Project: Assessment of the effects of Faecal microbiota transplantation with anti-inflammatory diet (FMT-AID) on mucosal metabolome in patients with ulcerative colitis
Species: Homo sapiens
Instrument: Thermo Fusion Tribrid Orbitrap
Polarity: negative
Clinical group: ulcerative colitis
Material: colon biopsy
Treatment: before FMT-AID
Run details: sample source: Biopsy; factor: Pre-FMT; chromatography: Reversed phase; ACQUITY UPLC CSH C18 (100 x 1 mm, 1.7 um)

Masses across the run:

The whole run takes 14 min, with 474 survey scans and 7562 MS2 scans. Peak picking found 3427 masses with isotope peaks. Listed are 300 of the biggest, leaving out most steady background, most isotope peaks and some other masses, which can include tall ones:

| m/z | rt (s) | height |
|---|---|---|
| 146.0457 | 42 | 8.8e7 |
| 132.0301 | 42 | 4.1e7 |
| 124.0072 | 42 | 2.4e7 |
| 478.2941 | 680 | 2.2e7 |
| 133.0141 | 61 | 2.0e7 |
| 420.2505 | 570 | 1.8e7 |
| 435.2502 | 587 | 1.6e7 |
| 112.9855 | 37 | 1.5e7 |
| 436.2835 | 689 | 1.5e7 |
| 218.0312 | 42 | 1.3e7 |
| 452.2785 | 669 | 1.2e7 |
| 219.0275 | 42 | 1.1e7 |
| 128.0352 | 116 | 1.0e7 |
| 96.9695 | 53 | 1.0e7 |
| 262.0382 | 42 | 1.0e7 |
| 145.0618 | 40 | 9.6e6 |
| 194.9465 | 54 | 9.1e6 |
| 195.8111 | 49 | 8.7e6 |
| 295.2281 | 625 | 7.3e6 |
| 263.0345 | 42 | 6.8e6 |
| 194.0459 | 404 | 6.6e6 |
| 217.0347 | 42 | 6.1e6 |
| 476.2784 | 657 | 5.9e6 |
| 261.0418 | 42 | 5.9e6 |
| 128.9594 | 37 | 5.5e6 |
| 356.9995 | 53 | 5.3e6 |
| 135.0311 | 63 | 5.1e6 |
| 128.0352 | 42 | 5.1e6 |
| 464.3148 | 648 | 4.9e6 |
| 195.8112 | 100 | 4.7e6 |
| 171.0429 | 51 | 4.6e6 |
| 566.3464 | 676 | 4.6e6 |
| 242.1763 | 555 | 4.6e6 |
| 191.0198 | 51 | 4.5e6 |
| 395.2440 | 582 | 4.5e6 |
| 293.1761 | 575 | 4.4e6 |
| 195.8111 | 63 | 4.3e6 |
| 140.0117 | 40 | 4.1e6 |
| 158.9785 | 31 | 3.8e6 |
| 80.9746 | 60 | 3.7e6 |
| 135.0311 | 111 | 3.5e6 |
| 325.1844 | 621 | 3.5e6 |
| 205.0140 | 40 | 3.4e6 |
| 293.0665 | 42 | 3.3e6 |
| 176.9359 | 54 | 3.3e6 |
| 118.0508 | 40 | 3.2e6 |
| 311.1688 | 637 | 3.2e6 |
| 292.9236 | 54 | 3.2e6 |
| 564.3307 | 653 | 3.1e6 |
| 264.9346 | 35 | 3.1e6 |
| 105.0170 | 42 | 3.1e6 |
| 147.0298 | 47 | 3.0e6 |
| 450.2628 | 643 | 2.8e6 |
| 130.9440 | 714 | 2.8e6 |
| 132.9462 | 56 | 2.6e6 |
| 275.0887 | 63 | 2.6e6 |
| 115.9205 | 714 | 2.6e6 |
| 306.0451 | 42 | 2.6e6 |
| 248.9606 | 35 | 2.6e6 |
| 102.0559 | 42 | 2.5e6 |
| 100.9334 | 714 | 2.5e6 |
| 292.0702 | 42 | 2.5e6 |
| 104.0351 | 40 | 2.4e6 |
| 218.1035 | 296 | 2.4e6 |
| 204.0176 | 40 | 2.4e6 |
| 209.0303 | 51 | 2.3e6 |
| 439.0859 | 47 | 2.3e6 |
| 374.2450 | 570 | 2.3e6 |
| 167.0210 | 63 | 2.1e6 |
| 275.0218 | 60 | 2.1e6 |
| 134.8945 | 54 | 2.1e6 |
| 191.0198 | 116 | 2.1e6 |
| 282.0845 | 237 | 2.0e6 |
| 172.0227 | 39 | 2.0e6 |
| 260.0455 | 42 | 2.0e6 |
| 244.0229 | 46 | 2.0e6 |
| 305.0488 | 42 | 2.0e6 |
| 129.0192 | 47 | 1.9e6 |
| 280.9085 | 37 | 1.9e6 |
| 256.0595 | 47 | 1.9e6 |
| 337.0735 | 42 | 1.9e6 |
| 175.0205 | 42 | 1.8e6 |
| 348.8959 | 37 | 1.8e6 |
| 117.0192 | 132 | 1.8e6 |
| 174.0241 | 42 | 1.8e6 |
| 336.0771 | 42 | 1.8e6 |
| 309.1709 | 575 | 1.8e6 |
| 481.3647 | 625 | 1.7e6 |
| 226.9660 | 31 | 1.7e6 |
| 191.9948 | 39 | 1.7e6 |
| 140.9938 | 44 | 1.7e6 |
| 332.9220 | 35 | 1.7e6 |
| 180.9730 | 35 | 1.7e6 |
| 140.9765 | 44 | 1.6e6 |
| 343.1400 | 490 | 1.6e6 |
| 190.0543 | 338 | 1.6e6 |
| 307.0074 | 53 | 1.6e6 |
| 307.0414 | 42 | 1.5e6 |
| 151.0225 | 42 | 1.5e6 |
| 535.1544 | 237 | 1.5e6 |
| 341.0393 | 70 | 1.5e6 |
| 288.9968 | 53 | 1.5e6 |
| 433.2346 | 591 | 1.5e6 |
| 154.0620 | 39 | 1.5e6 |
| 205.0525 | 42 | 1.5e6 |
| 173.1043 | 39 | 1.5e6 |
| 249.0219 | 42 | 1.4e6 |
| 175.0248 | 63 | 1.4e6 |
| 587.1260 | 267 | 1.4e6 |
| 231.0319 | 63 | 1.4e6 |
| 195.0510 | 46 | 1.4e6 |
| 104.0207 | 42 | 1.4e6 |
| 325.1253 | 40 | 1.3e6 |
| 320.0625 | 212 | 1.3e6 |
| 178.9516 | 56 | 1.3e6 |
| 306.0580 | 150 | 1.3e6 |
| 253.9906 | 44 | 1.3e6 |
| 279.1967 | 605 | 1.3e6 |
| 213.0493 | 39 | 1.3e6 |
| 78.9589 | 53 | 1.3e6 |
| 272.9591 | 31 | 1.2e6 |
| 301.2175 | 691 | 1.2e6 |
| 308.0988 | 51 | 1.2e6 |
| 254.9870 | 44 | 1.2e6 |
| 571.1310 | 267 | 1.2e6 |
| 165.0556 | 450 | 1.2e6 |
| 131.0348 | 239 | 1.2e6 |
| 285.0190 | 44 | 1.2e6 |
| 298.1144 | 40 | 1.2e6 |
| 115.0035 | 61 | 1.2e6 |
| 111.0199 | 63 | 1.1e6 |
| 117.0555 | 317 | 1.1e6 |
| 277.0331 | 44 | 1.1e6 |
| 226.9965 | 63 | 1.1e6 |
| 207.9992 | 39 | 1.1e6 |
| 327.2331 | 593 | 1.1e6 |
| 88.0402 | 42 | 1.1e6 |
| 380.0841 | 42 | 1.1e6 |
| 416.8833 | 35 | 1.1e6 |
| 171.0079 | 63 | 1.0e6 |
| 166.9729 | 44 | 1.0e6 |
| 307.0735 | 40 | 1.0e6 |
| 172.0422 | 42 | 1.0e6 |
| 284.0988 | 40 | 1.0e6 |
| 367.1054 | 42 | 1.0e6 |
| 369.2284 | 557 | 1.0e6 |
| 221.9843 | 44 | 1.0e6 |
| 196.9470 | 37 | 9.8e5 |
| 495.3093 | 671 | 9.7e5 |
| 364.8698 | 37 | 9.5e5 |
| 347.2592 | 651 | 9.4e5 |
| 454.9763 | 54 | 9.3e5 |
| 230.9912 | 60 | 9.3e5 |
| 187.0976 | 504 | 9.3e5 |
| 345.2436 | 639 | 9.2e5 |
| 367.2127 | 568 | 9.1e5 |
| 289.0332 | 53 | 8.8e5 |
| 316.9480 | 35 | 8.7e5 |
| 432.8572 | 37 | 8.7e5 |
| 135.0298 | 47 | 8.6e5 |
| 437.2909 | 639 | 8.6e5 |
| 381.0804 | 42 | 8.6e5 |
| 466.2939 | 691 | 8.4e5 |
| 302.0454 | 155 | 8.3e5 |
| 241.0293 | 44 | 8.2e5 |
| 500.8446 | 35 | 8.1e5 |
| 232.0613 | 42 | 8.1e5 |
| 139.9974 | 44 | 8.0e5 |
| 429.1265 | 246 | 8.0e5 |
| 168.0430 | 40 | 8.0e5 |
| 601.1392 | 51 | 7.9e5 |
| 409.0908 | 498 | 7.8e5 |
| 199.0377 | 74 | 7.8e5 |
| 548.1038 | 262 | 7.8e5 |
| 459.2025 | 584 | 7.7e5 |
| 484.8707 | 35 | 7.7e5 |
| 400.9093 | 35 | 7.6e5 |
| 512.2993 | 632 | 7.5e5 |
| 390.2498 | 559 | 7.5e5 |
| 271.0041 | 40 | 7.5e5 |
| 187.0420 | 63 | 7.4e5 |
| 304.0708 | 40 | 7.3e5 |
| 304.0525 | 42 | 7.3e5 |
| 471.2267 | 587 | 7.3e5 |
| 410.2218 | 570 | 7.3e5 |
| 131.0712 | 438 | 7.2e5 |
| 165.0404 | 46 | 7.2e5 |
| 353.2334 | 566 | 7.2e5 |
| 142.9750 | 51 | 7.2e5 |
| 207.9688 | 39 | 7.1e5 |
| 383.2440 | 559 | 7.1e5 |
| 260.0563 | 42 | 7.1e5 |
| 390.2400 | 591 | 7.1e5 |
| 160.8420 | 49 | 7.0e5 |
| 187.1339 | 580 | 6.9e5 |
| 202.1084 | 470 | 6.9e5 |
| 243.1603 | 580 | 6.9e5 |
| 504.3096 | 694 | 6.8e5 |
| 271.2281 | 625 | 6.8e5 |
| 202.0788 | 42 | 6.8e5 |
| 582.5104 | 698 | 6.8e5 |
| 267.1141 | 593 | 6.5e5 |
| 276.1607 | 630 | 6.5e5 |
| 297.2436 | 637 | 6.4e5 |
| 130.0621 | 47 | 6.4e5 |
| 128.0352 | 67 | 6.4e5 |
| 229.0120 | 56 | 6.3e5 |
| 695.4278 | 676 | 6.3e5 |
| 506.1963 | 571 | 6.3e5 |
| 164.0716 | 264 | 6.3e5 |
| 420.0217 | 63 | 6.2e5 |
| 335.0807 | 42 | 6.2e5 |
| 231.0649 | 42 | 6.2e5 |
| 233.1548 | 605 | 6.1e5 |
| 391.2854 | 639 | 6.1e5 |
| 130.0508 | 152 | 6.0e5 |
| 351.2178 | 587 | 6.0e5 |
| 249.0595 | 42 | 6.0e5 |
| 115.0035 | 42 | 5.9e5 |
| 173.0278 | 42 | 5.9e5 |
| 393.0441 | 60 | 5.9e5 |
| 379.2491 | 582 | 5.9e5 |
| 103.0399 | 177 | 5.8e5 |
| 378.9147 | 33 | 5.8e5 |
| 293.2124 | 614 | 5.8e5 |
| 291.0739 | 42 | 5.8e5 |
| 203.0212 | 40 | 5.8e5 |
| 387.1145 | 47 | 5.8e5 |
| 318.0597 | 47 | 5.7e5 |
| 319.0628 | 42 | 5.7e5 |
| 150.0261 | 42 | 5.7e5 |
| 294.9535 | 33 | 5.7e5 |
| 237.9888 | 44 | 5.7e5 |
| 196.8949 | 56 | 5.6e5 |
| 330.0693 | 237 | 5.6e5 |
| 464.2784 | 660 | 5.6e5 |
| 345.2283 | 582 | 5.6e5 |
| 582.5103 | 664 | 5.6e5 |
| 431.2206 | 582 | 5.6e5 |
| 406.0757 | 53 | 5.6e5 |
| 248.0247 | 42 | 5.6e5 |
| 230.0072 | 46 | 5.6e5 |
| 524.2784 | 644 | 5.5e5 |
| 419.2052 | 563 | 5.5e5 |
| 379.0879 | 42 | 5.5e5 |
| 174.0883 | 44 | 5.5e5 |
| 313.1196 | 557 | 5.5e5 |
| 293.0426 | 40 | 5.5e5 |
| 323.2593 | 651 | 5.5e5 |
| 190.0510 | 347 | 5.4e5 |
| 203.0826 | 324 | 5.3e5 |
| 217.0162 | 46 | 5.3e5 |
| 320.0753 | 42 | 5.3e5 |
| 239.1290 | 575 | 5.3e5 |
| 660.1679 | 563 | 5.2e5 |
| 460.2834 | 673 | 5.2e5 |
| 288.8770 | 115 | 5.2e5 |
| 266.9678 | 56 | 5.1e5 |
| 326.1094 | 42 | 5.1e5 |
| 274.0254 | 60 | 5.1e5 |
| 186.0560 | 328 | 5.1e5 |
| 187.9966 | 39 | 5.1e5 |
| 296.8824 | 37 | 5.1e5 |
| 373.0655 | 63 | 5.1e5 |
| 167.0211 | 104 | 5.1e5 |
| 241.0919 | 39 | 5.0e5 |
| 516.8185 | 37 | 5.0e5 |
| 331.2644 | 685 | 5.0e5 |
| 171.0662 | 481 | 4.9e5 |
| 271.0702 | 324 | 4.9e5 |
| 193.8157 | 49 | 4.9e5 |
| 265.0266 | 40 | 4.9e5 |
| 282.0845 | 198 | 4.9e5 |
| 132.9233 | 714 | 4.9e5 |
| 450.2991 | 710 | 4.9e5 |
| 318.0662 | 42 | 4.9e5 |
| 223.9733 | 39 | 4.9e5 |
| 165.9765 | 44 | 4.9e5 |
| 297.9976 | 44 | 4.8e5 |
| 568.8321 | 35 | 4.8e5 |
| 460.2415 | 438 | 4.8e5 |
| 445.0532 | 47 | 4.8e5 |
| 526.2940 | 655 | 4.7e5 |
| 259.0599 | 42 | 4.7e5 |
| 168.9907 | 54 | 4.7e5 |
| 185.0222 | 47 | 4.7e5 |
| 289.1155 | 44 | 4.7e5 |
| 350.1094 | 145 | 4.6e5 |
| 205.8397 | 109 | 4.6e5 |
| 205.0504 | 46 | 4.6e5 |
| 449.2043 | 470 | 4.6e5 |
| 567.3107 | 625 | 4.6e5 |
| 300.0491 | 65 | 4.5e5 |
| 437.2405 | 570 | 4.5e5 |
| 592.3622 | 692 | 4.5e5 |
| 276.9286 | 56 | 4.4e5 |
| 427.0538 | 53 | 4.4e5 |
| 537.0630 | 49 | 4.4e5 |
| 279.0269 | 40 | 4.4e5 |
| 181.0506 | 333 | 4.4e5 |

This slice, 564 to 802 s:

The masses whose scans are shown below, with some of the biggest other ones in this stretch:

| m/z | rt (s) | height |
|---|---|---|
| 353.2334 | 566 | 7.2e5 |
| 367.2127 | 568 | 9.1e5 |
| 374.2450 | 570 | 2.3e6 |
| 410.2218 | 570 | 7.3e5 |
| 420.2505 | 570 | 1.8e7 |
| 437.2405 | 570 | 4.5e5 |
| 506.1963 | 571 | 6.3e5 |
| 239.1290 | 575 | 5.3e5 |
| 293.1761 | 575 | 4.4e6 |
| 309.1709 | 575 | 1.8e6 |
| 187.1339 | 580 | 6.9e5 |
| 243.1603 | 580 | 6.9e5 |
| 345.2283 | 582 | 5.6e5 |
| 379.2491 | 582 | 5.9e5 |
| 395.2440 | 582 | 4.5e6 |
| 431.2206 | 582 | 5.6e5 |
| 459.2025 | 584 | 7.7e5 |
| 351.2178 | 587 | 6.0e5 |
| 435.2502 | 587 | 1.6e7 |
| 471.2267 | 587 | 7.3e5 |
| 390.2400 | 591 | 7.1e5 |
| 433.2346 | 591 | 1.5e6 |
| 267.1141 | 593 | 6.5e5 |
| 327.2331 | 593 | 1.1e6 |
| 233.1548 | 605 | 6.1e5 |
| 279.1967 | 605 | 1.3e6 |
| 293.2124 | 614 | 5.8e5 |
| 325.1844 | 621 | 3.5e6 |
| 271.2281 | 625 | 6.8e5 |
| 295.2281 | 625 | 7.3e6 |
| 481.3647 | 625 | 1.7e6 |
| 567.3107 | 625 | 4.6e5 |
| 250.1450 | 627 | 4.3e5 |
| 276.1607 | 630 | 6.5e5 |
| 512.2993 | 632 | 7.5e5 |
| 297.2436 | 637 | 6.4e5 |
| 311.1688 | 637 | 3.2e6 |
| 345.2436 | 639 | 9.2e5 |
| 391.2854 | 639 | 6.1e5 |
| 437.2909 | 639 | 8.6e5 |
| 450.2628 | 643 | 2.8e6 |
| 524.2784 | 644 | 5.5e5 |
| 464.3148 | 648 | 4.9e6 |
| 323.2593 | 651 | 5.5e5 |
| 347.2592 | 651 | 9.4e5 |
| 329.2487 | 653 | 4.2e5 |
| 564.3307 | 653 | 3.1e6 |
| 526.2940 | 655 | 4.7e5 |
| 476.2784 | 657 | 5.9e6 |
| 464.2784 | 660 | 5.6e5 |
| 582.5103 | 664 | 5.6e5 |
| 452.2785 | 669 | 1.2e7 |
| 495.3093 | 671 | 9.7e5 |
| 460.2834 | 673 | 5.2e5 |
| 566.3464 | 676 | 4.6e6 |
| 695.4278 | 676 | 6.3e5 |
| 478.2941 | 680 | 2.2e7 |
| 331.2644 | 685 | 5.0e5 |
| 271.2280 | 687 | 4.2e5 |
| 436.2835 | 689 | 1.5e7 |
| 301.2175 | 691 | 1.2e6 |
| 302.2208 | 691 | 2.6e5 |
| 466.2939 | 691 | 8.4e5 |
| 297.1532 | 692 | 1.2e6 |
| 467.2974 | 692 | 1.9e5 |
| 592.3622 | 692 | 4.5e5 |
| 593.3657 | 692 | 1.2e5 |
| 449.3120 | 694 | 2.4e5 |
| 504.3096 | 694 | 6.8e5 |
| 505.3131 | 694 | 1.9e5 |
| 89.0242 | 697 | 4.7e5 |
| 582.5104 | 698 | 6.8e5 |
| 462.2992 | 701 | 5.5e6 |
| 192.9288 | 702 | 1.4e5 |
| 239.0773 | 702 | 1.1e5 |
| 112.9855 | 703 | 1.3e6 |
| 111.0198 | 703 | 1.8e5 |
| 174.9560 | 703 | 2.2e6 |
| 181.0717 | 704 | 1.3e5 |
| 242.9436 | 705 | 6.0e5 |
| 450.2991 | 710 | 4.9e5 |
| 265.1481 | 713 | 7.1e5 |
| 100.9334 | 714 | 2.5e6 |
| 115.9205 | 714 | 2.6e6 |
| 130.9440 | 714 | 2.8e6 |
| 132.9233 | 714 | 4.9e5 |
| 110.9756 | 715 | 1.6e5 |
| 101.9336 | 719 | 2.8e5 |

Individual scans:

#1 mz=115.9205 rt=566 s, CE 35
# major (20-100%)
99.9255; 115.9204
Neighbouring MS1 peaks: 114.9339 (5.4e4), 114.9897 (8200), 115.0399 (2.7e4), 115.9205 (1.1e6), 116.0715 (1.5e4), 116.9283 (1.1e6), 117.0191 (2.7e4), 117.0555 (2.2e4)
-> Likely inorganic or metal-containing ion. A better scan would help confirm this.

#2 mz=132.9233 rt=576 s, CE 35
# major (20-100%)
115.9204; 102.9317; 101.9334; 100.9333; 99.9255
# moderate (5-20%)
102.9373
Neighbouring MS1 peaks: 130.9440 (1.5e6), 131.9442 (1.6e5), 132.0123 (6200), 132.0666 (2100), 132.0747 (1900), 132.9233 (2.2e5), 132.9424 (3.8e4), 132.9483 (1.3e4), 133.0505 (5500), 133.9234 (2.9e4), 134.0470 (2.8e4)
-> Likely inorganic or metal-containing ion.

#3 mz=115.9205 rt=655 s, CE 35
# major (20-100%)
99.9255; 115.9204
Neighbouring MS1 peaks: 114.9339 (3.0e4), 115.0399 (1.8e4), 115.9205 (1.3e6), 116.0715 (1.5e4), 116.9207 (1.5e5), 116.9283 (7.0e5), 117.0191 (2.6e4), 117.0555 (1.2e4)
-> Likely inorganic or metal-containing ion. A better scan would help confirm this.

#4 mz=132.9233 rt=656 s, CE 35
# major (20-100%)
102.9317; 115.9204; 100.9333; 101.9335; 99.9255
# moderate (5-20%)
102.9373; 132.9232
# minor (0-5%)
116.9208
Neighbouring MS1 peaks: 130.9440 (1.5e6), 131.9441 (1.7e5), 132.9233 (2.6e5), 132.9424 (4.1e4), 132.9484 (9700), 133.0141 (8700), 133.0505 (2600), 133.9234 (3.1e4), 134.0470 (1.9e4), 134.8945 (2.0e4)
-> Likely inorganic or metal-containing ion.

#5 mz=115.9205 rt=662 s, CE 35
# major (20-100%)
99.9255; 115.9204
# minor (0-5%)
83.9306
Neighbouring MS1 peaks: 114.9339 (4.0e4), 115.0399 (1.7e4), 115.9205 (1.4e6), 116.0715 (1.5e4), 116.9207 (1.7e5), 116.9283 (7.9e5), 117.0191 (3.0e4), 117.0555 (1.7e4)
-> Likely inorganic or metal-containing ion. A better scan would help confirm this.

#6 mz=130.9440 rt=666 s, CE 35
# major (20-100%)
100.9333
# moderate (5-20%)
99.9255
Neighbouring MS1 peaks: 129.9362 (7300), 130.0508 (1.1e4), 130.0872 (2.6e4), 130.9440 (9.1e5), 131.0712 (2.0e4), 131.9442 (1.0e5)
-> Likely inorganic or metal-containing ion.

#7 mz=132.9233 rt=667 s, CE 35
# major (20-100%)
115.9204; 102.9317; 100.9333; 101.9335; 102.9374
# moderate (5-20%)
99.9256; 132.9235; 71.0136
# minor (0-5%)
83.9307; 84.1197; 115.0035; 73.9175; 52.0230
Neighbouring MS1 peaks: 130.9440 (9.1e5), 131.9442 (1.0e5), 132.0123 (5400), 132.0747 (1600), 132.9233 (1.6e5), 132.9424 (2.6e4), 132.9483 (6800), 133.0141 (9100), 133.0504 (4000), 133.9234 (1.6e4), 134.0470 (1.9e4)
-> Likely inorganic or metal-containing ion.

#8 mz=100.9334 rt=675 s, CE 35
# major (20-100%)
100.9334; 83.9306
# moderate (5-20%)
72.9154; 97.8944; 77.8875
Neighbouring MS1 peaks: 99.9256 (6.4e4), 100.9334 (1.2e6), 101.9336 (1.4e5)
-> Likely inorganic or metal-containing ion.

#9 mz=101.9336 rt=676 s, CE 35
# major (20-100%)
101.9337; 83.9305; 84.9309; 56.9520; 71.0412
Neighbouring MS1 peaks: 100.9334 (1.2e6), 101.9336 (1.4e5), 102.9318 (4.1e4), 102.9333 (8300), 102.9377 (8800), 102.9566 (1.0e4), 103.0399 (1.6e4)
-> Likely inorganic or metal-containing ion.

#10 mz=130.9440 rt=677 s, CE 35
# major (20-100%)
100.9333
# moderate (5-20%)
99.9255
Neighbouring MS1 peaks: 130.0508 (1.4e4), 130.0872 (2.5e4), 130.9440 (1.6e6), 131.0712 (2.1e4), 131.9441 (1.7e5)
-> Likely inorganic or metal-containing ion.

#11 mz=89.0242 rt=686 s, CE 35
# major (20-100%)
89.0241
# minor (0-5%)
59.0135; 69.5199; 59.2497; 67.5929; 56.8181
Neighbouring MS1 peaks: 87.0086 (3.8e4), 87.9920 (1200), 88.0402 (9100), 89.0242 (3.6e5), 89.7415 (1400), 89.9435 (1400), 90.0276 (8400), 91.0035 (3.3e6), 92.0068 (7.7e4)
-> Best ion formula, uncertain: C3H5O3-. A better scan would help confirm this.

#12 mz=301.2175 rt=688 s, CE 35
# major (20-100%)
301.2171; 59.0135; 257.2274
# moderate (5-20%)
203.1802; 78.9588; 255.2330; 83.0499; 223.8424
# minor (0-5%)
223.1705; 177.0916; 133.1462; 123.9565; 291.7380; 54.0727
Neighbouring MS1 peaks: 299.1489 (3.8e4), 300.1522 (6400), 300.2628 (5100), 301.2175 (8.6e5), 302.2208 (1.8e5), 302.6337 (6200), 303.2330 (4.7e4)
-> Probably FA 20:5, C20H30O2, as [M-H]-.
Assigned peaks: 59.0135 C2H3O2-; 83.0499 C5H7O-; 177.0916 C11H13O2-; 203.1802 C15H23- (loss of C5H6O2); 223.1705 C14H23O2- (loss of C6H6); 257.2274 C19H29- (loss of CO2); 301.2171 C20H29O2- (precursor)

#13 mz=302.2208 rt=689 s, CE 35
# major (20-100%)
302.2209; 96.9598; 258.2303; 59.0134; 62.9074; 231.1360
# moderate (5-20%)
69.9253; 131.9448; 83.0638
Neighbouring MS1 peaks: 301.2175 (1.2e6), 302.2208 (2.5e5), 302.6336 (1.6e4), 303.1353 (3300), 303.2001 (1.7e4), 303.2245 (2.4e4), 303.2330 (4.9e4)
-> Composition C20H29O2-; not identified further. What was isolated is the M+1 isotope of that ion.

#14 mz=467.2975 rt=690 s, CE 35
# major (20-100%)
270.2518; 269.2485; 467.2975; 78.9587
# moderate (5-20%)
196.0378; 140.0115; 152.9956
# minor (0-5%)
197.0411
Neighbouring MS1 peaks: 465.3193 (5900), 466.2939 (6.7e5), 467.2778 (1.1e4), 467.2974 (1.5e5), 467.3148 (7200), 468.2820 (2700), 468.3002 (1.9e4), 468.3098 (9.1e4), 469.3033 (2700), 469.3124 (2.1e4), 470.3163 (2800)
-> Composition C22H45NO7P-; not identified further. What was isolated is the M+1 isotope of that ion.

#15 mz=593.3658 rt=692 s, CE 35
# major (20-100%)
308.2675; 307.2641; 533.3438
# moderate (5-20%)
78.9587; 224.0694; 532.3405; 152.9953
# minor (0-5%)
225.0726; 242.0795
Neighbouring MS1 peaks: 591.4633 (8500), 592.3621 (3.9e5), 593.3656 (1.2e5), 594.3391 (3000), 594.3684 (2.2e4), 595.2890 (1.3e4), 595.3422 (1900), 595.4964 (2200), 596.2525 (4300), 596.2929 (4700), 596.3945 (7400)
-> Composition C29H55NO9P-; not identified further. What was isolated is the M+1 isotope of that ion.

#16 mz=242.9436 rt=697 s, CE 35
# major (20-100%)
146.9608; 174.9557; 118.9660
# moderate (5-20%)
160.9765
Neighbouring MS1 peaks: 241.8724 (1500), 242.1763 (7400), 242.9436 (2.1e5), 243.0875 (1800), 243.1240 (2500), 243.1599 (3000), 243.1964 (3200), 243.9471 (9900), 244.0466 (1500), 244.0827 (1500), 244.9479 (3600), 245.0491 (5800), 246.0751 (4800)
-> Likely inorganic or metal-containing ion.

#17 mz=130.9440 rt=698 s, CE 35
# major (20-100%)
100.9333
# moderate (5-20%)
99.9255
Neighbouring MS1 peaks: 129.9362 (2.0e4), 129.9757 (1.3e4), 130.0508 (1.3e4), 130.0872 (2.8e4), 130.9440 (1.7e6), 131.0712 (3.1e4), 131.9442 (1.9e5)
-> Likely inorganic or metal-containing ion.

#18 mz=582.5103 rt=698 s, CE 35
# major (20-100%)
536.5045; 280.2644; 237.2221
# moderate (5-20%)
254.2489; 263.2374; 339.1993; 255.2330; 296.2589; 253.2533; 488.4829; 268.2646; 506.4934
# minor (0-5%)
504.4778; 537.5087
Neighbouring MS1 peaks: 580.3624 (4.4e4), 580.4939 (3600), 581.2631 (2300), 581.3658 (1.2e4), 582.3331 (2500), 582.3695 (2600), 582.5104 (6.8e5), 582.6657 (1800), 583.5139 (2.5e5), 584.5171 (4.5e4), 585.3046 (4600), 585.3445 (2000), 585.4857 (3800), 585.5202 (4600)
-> Composition C35H68NO5-; not identified further. Class: Sphingolipids.
Assigned peaks: 237.2221 C16H29O-; 253.2533 C17H33O-; 254.2489 C16H32NO-; 255.2330 C16H31O2-; 263.2374 C18H31O-; 268.2646 C17H34NO-; 280.2644 C18H34NO-; 296.2589 C18H34NO2-; 488.4829 C33H62NO- (loss of C2H6O4); 506.4934 C33H64NO2- (loss of C2H4O3); 536.5045 C34H66NO3- (loss of CH2O2)

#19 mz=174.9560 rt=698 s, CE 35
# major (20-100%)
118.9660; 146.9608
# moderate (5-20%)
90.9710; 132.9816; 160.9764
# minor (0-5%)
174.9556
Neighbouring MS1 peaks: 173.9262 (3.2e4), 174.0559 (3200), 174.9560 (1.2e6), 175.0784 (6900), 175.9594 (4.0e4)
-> Probably not a sample metabolite as such: calcium adduct ion, CaC3H3O6-.

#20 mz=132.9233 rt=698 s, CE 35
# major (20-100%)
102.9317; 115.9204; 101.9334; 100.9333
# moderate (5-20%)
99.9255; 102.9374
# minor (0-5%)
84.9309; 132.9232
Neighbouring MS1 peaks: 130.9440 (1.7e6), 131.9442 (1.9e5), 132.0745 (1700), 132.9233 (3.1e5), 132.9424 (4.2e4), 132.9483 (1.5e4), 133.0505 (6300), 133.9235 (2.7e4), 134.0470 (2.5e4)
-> Likely inorganic or metal-containing ion.

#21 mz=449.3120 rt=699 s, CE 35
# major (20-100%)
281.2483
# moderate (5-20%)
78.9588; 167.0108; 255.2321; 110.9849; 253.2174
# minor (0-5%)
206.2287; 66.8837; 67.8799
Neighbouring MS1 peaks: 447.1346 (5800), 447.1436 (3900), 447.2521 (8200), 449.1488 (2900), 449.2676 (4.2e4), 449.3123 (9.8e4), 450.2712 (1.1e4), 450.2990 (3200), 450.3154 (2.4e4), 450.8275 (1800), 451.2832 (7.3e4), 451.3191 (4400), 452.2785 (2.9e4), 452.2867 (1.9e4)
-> Best ion formula, uncertain: C23H45O8-. This ion alone may not settle the call.
Assigned peaks: 253.2174 C16H29O2-; 255.2321 C16H31O2-; 281.2483 C18H33O2-

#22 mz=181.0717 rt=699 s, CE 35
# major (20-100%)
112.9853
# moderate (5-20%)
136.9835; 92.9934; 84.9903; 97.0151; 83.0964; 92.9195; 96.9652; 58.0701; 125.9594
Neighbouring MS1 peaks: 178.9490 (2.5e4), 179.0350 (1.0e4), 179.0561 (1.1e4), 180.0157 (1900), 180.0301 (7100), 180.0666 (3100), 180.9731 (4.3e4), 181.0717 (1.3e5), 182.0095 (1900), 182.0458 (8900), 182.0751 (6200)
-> Best ion formula, uncertain: C6H13O6-. Some main peaks are unassigned, so the spectrum may be mixed.

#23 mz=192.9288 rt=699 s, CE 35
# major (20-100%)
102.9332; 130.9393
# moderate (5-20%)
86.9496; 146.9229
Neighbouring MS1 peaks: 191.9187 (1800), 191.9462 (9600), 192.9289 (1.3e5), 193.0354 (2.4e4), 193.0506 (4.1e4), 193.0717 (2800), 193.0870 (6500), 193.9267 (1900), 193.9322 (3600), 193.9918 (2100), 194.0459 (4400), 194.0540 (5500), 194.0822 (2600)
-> Likely inorganic or metal-containing ion.

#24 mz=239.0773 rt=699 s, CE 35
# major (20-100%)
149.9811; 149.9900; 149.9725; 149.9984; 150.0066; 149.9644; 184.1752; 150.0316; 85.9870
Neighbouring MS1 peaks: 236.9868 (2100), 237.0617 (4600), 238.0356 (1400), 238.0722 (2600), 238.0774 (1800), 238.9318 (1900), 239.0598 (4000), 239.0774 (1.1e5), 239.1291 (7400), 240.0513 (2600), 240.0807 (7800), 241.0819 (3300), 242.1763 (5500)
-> Composition C8H15O8-; not identified further. A better scan would help confirm this. Some main peaks are unassigned, so the spectrum may be mixed.

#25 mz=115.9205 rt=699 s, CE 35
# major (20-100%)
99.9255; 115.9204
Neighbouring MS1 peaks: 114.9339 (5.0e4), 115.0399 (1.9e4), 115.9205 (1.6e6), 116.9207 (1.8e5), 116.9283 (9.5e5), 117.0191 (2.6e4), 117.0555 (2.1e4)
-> Likely inorganic or metal-containing ion. A better scan would help confirm this.

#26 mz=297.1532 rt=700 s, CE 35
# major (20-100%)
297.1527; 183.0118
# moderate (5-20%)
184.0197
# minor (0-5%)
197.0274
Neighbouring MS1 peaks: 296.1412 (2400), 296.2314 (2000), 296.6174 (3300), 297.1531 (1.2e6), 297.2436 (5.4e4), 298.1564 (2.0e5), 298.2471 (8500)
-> Composition C16H25O3S-; not identified further. Class: Benzene and substituted derivatives.
Assigned peaks: 183.0118 C8H7O3S-; 184.0197 C8H8O3S-•; 197.0274 C9H9O3S-; 297.1527 C16H25O3S- (precursor)

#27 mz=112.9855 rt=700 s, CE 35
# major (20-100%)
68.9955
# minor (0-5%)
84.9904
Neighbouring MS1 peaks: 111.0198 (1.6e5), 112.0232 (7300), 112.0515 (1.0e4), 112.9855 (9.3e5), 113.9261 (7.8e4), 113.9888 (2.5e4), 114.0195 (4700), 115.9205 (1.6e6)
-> Likely Trifluoroacetic acid, O=C(O)C(F)(F)F (C2HF3O2, [M-H]-).
Assigned peaks: 68.9955 CF3- (loss of CO2)
Structure candidates for C2HF3O2 [M-H]-, most likely first: Trifluoroacetic acid, O=C(O)C(F)(F)F: 81%; other: 19%

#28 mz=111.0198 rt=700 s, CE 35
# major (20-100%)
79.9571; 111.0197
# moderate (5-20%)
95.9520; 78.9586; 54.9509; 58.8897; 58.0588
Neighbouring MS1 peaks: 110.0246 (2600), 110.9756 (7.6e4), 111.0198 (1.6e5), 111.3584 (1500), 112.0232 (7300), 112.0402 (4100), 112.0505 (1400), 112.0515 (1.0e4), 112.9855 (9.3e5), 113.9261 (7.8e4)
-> Likely inorganic or metal-containing ion.

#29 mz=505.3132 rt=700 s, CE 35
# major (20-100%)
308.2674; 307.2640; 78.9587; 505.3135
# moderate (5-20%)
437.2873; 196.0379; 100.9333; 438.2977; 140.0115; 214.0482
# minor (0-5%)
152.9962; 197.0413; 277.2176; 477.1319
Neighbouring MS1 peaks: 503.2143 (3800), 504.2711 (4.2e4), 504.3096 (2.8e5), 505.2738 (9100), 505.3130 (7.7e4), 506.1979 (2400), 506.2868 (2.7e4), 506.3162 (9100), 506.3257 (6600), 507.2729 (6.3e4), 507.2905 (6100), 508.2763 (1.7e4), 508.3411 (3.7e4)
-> Composition C25H47NO7P-; not identified further. Class: Glycerophospholipids. What was isolated is the M+1 isotope of that ion.

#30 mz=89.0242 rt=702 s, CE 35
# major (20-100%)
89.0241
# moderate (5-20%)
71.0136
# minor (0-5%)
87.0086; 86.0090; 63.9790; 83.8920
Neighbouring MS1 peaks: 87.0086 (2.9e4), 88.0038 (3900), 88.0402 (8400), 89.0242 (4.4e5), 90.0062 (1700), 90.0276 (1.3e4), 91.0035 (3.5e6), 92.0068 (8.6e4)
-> Best ion formula, uncertain: C3H5O3-. Possibly formed in the source.

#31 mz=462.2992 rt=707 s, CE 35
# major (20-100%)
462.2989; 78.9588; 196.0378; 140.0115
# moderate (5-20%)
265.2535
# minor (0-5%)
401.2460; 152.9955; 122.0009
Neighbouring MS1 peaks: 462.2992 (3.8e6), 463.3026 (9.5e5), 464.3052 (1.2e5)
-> Composition C23H45NO6P-; not identified further.
Assigned peaks: 78.9588 O3P-; 122.0009 C2H5NO3P-; 140.0115 C2H7NO4P-; 152.9955 C3H6O5P-; 196.0378 C5H11NO5P-; 265.2535 C18H33O-; 401.2460 C21H38O5P- (loss of C2H7NO); 462.2989 C23H45NO6P- (precursor)

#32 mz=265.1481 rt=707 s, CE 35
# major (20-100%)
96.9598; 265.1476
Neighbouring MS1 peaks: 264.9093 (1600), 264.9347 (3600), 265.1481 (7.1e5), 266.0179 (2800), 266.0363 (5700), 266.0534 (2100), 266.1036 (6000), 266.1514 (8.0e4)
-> [M-H]- of C12H26O4S: Dodecyl sulfate, CCCCCCCCCCCCOS(=O)(=O)O, or an isomer much like it. Class: Organic sulfuric acids and derivatives.
Assigned peaks: 96.9598 HO4S-; 265.1476 C12H25O4S- (precursor)

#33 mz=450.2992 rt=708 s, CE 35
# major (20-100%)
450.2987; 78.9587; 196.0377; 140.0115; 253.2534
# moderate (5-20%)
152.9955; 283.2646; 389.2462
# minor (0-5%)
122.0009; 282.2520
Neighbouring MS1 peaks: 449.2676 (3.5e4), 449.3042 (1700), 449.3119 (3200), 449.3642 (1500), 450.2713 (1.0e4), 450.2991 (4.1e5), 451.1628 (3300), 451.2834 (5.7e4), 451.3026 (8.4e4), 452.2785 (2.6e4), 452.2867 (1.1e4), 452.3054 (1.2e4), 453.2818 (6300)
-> Composition C22H45NO6P-; not identified further. Class: Glycerophospholipids.
Assigned peaks: 78.9587 O3P-; 140.0115 C2H7NO4P-; 152.9955 C3H6O5P-; 196.0377 C5H11NO5P-; 253.2534 C17H33O-; 283.2646 C18H35O2-; 389.2462 C20H38O5P- (loss of C2H7NO); 450.2987 C22H45NO6P- (precursor)

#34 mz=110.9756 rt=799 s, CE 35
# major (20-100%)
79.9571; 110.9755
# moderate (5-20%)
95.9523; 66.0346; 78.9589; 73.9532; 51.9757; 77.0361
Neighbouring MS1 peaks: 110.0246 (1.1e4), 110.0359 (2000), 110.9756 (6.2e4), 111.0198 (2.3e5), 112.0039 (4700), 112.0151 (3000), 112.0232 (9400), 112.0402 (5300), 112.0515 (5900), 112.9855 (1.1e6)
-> Probably not a sample metabolite as such: magnesium adduct ion, MgC3H3OS-. The spectrum may be mixed.

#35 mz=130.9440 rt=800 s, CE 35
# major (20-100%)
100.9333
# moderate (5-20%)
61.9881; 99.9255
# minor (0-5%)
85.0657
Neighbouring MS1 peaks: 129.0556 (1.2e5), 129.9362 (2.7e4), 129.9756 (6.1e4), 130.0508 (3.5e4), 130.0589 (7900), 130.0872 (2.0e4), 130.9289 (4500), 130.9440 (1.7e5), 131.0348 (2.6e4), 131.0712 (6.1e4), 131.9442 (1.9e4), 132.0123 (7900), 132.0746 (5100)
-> Likely inorganic or metal-containing ion.

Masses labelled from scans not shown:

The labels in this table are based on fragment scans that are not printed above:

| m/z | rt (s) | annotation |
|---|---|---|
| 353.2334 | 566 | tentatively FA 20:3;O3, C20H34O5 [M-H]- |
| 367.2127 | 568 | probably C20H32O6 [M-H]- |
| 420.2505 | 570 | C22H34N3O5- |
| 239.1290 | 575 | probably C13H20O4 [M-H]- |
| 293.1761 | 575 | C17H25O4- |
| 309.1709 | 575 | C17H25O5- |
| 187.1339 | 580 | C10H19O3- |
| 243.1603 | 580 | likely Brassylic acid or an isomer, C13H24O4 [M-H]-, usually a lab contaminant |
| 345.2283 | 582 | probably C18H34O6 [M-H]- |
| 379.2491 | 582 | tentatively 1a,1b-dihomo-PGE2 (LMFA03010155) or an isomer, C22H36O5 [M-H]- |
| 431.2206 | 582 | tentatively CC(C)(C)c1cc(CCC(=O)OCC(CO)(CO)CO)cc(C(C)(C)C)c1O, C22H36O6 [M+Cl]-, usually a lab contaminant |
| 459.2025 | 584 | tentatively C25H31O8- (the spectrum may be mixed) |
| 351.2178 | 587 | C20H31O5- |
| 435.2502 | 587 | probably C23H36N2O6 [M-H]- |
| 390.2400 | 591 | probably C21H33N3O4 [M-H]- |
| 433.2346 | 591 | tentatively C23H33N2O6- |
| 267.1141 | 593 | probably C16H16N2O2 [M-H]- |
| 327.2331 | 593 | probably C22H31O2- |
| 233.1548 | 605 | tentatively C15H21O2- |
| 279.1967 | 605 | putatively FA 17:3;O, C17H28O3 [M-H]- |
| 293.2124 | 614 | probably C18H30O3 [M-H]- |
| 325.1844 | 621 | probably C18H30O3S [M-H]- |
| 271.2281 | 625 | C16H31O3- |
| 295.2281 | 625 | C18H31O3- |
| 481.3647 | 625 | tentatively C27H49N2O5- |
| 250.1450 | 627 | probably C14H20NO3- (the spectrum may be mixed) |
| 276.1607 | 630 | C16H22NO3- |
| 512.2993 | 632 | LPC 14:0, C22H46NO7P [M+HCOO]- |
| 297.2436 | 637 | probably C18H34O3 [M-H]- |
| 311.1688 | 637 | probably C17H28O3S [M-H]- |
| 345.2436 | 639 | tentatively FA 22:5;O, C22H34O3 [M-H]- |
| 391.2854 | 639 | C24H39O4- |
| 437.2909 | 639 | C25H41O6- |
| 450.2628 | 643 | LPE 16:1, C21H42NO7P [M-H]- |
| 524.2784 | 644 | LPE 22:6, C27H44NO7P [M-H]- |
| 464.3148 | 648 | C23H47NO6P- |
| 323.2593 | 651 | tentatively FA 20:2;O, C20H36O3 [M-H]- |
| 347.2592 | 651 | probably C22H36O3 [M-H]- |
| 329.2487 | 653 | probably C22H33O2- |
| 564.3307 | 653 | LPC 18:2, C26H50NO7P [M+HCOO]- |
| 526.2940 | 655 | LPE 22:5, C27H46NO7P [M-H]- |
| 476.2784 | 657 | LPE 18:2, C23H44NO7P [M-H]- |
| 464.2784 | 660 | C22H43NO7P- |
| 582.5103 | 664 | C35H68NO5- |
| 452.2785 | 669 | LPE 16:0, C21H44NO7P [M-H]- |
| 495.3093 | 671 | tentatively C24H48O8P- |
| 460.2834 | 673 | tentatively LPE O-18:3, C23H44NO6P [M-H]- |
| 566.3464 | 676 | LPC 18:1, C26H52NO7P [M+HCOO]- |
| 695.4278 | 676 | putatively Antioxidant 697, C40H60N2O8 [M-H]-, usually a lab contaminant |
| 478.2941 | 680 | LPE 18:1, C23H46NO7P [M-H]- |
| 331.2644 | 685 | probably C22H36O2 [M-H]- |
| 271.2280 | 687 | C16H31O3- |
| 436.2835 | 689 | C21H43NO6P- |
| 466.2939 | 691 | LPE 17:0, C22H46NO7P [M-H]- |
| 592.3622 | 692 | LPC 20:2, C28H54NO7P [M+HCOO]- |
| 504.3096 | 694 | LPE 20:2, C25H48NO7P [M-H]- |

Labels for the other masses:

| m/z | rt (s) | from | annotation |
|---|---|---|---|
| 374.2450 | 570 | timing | probably [M-H]- of the molecule that gives 420.2505 (C21H33N3O3) |
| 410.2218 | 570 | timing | probably [M+Cl]- of the molecule that gives 420.2505 (C21H33N3O3) |
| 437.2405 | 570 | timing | probably [M+NO3]- of the molecule that gives 420.2505 (C21H33N3O3) |
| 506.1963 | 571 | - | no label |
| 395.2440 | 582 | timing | probably [M-H]- of the molecule that gives 431.2206 (C22H36O6), usually a lab contaminant |
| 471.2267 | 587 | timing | probably [M+Cl]- of the molecule that gives 435.2502 (C23H36N2O6) |
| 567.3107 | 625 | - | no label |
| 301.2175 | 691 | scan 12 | likely FA 20:5, C20H30O2 [M-H]- |
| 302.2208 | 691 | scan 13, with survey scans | probably an isotope peak of 301.2175 |
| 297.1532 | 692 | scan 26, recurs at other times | C16H25O3S- (perhaps background, or a peak's tail) |
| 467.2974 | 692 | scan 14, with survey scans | probably an isotope peak of 466.2939 |
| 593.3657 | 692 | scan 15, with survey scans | probably an isotope peak of 592.3622 |
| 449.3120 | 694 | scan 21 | tentatively C23H45O8- |
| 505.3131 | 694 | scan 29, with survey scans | probably an isotope peak of 504.3096 |
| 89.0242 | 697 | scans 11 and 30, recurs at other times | tentatively C3H5O3- (perhaps background, or a peak's tail) |
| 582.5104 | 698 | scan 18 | C35H68NO5- |
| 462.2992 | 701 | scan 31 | C23H45NO6P- |
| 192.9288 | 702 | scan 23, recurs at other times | probably an inorganic or metal-containing ion (perhaps background, or a peak's tail) |
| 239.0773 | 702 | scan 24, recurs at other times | probably C8H15O8- (the spectrum may be mixed) (perhaps background, or a peak's tail) |
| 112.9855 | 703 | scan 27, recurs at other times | likely Trifluoroacetic acid, C2HF3O2 [M-H]-, usually a lab contaminant (perhaps background, or a peak's tail) |
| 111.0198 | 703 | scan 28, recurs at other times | probably an inorganic or metal-containing ion (perhaps background, or a peak's tail) |
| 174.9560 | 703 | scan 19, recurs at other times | probably a calcium adduct ion (perhaps background, or a peak's tail) |
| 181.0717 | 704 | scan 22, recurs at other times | tentatively C6H13O6- (the spectrum may be mixed) (perhaps background, or a peak's tail) |
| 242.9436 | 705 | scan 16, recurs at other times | probably an inorganic or metal-containing ion (perhaps background, or a peak's tail) |
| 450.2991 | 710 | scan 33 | C22H45NO6P- |
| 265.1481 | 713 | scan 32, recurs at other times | Dodecyl sulfate or an isomer, C12H26O4S [M-H]-, usually a lab contaminant (perhaps background, or a peak's tail) |
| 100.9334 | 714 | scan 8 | probably an inorganic or metal-containing ion |
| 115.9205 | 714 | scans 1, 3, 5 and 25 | probably an inorganic or metal-containing ion |
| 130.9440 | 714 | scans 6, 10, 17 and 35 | probably an inorganic or metal-containing ion |
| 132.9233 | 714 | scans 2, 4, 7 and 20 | probably an inorganic or metal-containing ion |
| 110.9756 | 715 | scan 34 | probably a magnesium adduct ion |
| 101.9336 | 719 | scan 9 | probably an inorganic or metal-containing ion |

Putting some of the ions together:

- At 570 s, 4 masses probably come from one molecule, C21H33N3O3: 420.2505 [M+HCOO]-, 374.2450 [M-H]-, 410.2218 [M+Cl]- and 437.2405 [M+NO3]-.
- At 582 s, 2 masses probably come from one molecule, tentatively CC(C)(C)c1cc(CCC(=O)OCC(CO)(CO)CO)cc(C(C)(C)C)c1O (C22H36O6), usually a lab contaminant: 431.2206 [M+Cl]- and 395.2440 [M-H]-.
- At 587 s, 2 masses probably come from one molecule, C23H36N2O6: 435.2502 [M-H]- and 471.2267 [M+Cl]-.